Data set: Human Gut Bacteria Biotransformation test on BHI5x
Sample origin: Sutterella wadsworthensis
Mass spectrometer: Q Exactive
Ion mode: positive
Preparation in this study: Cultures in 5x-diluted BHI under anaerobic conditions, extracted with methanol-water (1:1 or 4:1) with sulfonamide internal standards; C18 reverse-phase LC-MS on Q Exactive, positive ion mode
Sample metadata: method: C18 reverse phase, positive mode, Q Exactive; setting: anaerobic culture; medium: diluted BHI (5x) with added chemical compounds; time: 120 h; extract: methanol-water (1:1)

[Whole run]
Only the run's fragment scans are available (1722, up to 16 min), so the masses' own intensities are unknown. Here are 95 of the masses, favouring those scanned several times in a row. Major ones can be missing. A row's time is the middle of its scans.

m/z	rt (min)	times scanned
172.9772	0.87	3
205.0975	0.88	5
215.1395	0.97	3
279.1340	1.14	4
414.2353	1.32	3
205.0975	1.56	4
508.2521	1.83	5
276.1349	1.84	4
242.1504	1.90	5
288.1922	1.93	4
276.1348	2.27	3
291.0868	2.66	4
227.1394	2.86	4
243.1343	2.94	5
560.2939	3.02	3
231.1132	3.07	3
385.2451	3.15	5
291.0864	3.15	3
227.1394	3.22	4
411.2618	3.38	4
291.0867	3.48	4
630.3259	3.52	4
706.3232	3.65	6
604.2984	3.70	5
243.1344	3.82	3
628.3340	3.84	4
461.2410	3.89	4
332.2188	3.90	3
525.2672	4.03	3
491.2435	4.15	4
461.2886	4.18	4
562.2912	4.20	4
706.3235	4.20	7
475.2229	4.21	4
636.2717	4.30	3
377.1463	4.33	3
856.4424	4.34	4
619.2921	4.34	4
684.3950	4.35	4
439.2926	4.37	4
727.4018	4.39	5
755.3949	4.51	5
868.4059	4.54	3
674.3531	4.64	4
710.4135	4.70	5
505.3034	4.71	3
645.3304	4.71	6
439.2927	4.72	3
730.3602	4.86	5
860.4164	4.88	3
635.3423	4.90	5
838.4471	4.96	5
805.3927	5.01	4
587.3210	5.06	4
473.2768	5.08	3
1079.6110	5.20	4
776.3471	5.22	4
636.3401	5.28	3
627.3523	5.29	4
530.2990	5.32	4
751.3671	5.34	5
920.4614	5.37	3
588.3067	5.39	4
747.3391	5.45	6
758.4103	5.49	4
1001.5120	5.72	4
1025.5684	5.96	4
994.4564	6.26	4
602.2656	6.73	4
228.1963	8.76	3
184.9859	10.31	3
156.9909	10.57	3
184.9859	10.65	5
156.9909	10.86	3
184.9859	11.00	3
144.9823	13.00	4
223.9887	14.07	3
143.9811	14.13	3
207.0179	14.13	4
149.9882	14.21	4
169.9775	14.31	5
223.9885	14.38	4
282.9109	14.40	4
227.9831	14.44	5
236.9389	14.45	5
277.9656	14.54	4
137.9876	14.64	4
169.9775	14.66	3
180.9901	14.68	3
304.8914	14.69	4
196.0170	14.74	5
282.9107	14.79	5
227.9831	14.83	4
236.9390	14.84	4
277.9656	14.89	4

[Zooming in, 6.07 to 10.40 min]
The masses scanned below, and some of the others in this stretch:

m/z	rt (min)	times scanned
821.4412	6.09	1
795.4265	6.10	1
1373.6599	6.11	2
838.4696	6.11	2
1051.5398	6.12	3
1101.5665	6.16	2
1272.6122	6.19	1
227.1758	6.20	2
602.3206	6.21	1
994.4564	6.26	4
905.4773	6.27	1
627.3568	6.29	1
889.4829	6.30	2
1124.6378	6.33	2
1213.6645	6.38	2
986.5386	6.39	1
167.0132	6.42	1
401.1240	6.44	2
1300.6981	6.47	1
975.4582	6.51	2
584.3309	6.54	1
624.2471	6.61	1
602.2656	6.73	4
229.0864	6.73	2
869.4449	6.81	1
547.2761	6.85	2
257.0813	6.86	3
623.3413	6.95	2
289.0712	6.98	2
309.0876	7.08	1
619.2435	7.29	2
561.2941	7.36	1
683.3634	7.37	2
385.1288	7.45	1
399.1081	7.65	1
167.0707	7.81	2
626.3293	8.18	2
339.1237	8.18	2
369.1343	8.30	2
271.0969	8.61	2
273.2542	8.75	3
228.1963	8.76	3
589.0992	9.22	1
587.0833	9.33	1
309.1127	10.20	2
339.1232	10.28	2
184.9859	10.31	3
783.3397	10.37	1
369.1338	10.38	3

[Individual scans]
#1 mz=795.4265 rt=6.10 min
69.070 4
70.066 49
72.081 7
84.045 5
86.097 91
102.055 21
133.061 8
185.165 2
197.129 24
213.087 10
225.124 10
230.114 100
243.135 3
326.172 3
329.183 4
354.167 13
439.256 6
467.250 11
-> Ion C36H59N8O12+, likely [M+H]+ of C36H58N8O12; structure open.

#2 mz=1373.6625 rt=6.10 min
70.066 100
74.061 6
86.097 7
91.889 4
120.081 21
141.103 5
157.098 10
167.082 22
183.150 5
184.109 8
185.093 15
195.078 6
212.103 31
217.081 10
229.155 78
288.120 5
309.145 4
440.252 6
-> By mass alone: 167.082 C8H11N2O2+, 157.098 C7H13N2O2+, 120.081 C8H10N+, 86.097 C5H12N+, 70.066 C4H8N+.

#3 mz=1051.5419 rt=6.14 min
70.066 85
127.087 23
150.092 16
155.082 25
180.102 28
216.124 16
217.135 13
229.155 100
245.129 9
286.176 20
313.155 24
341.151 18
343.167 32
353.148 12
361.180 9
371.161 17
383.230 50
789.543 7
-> By mass alone: 155.082 C7H11N2O2+, 150.092 C9H12NO+, 127.087 C6H11N2O+, 70.066 C4H8N+.

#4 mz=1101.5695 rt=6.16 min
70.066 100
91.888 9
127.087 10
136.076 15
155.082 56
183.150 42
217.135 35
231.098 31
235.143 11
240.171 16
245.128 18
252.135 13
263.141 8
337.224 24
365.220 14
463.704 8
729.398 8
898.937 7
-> By mass alone: 155.082 C7H11N2O2+, 136.076 C8H10NO+, 127.087 C6H11N2O+, 70.066 C4H8N+.

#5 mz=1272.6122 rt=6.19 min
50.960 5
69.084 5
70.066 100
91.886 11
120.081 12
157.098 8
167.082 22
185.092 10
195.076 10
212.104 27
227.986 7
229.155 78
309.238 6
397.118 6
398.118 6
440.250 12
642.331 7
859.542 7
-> By mass alone: 167.082 C8H11N2O2+, 157.098 C7H13N2O2+, 120.081 C8H10N+, 70.066 C4H8N+.

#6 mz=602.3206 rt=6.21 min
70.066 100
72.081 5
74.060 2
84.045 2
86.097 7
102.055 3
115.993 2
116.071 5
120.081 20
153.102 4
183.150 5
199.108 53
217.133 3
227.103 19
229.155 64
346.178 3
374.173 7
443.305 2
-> By mass alone: 120.081 C8H10N+, 86.097 C5H12N+, 70.066 C4H8N+.

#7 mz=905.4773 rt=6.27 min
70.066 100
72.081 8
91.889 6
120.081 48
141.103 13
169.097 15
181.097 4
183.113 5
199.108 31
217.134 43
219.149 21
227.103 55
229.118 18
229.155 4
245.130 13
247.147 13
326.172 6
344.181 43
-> Likely CC(NC(=O)C(NC(=O)C(N)Cc1ccccc1)C(C)C)C(=O)N1CCCC1C(=O)NC(Cc1ccccc1)C(=O)N1CCCC1C(=O)NC(CCC(=O)O)C(=O)NC(C(=O)O)C(C)C or a close isomer (C46H64N8O11, [M+H]+). Class: Carboxylic acids and derivatives.

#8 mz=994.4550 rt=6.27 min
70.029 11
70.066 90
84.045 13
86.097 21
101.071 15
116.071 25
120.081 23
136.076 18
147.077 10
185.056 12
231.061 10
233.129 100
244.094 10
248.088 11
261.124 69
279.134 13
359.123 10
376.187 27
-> By mass alone: 136.076 C8H10NO+, 120.081 C8H10N+, 116.071 C5H10NO2+, 86.097 C5H12N+, 70.066 C4H8N+.

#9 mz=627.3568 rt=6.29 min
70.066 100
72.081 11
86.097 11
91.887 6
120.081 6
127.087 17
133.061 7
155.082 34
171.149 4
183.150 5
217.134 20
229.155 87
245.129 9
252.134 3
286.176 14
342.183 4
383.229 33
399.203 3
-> By mass alone: 155.082 C7H11N2O2+, 127.087 C6H11N2O+, 86.097 C5H12N+, 72.081 C4H10N+, 70.066 C4H8N+.

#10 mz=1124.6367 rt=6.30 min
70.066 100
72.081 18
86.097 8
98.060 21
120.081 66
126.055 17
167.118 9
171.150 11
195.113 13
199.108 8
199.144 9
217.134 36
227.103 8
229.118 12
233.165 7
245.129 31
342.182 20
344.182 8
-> By mass alone: 126.055 C6H8NO2+, 120.081 C8H10N+, 98.060 C5H8NO+, 72.081 C4H10N+, 70.066 C4H8N+.

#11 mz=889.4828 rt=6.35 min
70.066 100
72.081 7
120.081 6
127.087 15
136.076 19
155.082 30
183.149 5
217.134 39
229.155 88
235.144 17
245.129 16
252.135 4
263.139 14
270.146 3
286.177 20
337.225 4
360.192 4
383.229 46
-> Tentatively CCC(C)C(NC(=O)C1CCCN1C(=O)CNC(=O)C1CCCN1C(=O)C(Cc1ccccc1)NC(=O)C1CCCN1C(=O)C(Cc1ccc(O)cc1)NC(=O)C(N)C(C)C)C(=O)O or a related isomer (C46H64N8O10, [M+H]+). Class: Carboxylic acids and derivatives.
Candidates for C46H64N8O10 [M+H]+, with the chance of each: CCC(C)C(NC(=O)C1CCCN1C(=O)CNC(=O)C1CCCN1C(=O)C(Cc1ccccc1)NC(=O)C1CCCN1C(=O)C(Cc1ccc(O)cc1)NC(=O)C(N)C(C)C)C(=O)O, p=0.23 | CCC(C)C(NC(=O)C1CCCN1C(=O)CNC(=O)C1CCCN1C(=O)C(Cc1ccccc1)NC(=O)C1CCCN1C(=O)C(NC(=O)C(N)Cc1ccc(O)cc1)C(C)C)C(=O)O (in silico), p=0.03 | none of these, p=0.74

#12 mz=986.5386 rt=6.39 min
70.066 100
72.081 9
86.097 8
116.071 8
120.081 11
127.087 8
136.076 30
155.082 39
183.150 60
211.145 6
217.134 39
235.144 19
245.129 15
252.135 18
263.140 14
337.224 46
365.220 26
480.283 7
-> Tentatively CCC(C)C(NC(=O)C1CCCN1C(=O)CNC(=O)C1CCCN1C(=O)C(Cc1ccccc1)NC(=O)C1CCCN1C(=O)C(Cc1ccc(O)cc1)NC(=O)C(N)C(C)C)C(=O)N1CCCC1C(=O)O or a related isomer (C51H71N9O11, [M+H]+).
Candidates for C51H71N9O11 [M+H]+, with the chance of each: CCC(C)C(NC(=O)C1CCCN1C(=O)CNC(=O)C1CCCN1C(=O)C(Cc1ccccc1)NC(=O)C1CCCN1C(=O)C(Cc1ccc(O)cc1)NC(=O)C(N)C(C)C)C(=O)N1CCCC1C(=O)O, p=0.35 | none of these, p=0.65

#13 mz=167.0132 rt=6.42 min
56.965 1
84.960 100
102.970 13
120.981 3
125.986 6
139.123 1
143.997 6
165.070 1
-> Likely inorganic or metal-containing ion.

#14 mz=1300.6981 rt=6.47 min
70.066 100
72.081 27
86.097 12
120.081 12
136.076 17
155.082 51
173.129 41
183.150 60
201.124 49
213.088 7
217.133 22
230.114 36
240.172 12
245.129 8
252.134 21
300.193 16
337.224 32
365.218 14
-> Ion formula probably C64H94N13O16+.

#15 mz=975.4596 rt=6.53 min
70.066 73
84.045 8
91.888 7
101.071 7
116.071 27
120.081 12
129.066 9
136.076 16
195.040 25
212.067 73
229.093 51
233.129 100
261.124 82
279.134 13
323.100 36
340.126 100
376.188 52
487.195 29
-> Ion C47H63N10O13+, likely [M+H]+ of C47H62N10O13; structure open. Class: Polypeptides.

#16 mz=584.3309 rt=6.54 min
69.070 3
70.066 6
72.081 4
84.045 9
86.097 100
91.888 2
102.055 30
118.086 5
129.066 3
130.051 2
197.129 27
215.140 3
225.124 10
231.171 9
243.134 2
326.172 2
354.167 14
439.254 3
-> Ion C27H46N5O9+, likely [M+H]+ of C27H45N5O9; structure open.
Candidates for C27H45N5O9 [M+H]+, with the chance of each: CCC(C)C(NC(=O)C1CCC(=O)N1)C(=O)NC(CCC(=O)O)C(=O)NC(C(=O)NC(C(=O)O)C(C)C)C(C)CC (in silico), p=0.15 | none of these, p=0.85

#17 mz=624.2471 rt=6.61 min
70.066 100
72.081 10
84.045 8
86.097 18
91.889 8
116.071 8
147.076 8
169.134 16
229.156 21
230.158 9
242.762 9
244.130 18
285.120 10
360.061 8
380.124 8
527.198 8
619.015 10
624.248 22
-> Ion C29H39N5NaO7S+, likely [M+Na]+ of C29H39N5O7S; structure open. This scan alone may not settle the call.
Candidates for C29H39N5O7S [M+Na]+, with the chance of each: CSCCC(NC(=O)C1CCC(=O)N1)C(=O)N1CCCC1C(=O)NC(Cc1ccccc1)C(=O)N1CCCC1C(=O)O (in silico), p=0.15 | none of these, p=0.85

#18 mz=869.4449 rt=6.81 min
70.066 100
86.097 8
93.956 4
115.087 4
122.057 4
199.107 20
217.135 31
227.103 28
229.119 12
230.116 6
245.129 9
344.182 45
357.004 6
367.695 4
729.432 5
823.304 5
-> Ion C42H61N8O12+, likely [M+H]+ of C42H60N8O12; structure open.

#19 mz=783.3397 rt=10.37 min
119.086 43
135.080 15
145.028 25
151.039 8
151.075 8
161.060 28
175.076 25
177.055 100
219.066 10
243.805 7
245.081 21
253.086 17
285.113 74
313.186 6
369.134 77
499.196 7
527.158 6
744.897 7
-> By mass alone: 135.080 C9H11O+, 119.086 C9H11+.

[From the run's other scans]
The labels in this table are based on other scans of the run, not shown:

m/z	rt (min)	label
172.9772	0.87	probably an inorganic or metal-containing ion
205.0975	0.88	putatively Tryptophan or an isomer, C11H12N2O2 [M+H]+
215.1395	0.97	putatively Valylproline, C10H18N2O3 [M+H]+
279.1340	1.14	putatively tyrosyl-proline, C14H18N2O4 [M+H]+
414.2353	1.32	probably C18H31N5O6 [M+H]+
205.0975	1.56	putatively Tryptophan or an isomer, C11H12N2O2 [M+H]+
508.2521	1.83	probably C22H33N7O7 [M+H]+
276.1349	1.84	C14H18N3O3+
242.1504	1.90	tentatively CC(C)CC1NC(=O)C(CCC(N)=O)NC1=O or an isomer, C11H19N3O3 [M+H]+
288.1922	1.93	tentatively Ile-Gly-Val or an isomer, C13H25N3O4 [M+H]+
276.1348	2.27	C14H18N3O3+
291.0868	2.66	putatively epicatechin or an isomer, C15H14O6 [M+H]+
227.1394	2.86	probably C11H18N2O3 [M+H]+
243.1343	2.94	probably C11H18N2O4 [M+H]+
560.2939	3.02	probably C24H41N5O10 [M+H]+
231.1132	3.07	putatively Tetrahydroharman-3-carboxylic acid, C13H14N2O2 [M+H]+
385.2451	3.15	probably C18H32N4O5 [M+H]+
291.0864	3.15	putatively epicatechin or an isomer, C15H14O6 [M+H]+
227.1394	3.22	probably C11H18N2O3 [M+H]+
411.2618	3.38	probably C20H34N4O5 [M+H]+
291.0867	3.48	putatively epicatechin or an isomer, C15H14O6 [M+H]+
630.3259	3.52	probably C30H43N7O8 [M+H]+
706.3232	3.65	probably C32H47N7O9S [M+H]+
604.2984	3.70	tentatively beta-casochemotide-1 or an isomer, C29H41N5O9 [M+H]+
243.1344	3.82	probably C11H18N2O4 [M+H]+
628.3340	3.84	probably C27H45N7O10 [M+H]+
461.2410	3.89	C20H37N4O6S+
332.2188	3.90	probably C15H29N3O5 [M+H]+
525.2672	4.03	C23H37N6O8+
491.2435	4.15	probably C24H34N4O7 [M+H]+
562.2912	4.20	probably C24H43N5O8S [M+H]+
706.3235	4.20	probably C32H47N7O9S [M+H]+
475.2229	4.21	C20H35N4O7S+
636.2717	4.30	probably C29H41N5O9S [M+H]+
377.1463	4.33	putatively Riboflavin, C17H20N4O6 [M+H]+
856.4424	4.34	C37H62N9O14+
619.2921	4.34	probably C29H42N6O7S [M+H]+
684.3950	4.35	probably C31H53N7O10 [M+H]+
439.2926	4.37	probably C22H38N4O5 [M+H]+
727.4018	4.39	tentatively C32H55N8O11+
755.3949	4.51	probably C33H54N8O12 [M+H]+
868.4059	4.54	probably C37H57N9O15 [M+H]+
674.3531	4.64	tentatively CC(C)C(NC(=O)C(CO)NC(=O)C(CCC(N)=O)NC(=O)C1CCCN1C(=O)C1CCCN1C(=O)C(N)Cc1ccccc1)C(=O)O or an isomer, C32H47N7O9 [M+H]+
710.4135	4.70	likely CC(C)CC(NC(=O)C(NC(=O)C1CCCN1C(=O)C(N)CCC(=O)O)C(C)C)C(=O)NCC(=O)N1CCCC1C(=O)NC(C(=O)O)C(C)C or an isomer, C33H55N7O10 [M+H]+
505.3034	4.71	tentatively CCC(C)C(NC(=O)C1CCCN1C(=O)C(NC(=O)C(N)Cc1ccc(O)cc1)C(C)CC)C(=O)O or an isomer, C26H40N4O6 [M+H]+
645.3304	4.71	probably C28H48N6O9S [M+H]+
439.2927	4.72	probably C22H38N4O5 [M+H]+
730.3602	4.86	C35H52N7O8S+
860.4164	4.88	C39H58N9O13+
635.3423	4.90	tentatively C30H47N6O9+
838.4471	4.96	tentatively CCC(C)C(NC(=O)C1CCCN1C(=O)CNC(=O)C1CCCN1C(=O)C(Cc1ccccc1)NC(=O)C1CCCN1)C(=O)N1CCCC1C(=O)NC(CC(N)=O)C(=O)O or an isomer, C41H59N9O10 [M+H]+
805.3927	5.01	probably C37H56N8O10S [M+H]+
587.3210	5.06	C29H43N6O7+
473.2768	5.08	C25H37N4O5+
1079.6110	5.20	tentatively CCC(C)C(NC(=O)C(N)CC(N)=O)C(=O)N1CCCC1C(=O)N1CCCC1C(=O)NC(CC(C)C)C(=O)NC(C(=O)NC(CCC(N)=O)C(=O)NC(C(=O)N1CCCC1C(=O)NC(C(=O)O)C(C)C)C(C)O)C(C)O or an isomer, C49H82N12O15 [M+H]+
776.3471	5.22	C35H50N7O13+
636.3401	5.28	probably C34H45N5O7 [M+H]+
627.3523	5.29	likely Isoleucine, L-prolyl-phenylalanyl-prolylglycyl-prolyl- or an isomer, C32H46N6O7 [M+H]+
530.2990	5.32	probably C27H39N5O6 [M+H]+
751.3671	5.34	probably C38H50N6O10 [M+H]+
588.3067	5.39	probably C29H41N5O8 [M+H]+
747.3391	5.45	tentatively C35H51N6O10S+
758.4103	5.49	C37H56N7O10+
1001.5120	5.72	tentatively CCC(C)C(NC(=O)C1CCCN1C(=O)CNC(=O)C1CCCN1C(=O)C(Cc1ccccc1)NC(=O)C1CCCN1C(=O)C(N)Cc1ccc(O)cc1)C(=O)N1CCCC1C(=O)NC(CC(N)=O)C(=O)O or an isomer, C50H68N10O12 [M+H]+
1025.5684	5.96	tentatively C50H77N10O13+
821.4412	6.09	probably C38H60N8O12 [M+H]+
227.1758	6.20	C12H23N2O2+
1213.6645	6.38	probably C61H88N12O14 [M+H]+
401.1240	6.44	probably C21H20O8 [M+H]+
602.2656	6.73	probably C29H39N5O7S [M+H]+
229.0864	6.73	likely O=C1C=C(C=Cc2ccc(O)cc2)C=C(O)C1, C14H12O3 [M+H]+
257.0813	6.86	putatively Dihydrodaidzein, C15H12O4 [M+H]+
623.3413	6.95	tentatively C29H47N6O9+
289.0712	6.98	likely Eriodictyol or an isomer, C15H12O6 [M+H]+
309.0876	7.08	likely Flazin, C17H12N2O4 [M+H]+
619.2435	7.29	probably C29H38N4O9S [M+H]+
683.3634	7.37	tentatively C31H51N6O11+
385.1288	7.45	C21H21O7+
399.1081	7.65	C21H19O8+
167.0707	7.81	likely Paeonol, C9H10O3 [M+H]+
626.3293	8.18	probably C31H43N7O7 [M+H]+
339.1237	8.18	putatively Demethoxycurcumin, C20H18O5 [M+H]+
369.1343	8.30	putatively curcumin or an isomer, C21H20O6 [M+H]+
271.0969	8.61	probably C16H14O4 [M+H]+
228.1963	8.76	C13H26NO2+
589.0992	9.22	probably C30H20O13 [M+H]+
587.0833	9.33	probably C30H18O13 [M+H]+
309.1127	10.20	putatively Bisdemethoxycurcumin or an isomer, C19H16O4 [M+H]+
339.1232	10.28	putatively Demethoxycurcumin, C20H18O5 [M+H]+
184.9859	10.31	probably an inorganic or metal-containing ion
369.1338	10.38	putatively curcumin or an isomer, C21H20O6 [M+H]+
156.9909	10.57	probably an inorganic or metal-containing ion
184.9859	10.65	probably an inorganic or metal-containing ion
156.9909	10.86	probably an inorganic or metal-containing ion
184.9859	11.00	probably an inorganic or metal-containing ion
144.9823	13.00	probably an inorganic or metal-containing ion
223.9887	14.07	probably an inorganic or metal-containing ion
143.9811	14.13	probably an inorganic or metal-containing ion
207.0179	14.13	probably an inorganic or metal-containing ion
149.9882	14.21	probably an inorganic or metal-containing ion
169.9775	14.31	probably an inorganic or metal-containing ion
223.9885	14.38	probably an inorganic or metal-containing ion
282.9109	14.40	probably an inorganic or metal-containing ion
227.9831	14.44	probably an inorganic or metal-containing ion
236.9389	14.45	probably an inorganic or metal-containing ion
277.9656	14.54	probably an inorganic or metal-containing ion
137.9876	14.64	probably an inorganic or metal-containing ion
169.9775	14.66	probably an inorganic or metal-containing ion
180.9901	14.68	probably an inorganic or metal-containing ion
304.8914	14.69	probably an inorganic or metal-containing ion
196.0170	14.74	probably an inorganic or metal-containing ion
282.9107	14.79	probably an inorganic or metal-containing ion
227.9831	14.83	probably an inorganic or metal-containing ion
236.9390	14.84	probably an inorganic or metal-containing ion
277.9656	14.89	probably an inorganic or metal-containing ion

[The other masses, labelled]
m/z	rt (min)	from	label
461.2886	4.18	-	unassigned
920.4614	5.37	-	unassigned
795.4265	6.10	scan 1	probably C36H58N8O12 [M+H]+
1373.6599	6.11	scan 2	unassigned
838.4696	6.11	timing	probably [M+NH4]+ of the molecule that gives 821.4412 (C38H60N8O12)
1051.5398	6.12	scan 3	unassigned
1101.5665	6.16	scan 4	unassigned
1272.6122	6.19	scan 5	unassigned
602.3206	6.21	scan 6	unassigned
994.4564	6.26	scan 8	unassigned
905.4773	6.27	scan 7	likely CC(NC(=O)C(NC(=O)C(N)Cc1ccccc1)C(C)C)C(=O)N1CCCC1C(=O)NC(Cc1ccccc1)C(=O)N1CCCC1C(=O)NC(CCC(=O)O)C(=O)NC(C(=O)O)C(C)C or an isomer, C46H64N8O11 [M+H]+
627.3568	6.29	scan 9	unassigned
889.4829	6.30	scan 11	tentatively CCC(C)C(NC(=O)C1CCCN1C(=O)CNC(=O)C1CCCN1C(=O)C(Cc1ccccc1)NC(=O)C1CCCN1C(=O)C(Cc1ccc(O)cc1)NC(=O)C(N)C(C)C)C(=O)O or an isomer, C46H64N8O10 [M+H]+
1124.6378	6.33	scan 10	unassigned
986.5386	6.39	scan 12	tentatively CCC(C)C(NC(=O)C1CCCN1C(=O)CNC(=O)C1CCCN1C(=O)C(Cc1ccccc1)NC(=O)C1CCCN1C(=O)C(Cc1ccc(O)cc1)NC(=O)C(N)C(C)C)C(=O)N1CCCC1C(=O)O or an isomer, C51H71N9O11 [M+H]+
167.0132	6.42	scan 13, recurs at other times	probably an inorganic or metal-containing ion (perhaps background, or a peak's tail)
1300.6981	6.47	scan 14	tentatively C64H94N13O16+
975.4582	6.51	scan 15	probably C47H62N10O13 [M+H]+
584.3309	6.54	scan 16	probably C27H45N5O9 [M+H]+
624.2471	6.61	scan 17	probably C29H39N5O7S [M+Na]+
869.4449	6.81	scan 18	probably C42H60N8O12 [M+H]+
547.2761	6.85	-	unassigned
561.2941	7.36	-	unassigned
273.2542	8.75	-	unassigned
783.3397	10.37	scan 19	unassigned

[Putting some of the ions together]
- At 6.09 min, 2 masses probably come from one molecule, C38H60N8O12: 821.4412 [M+H]+ and 838.4696 [M+NH4]+.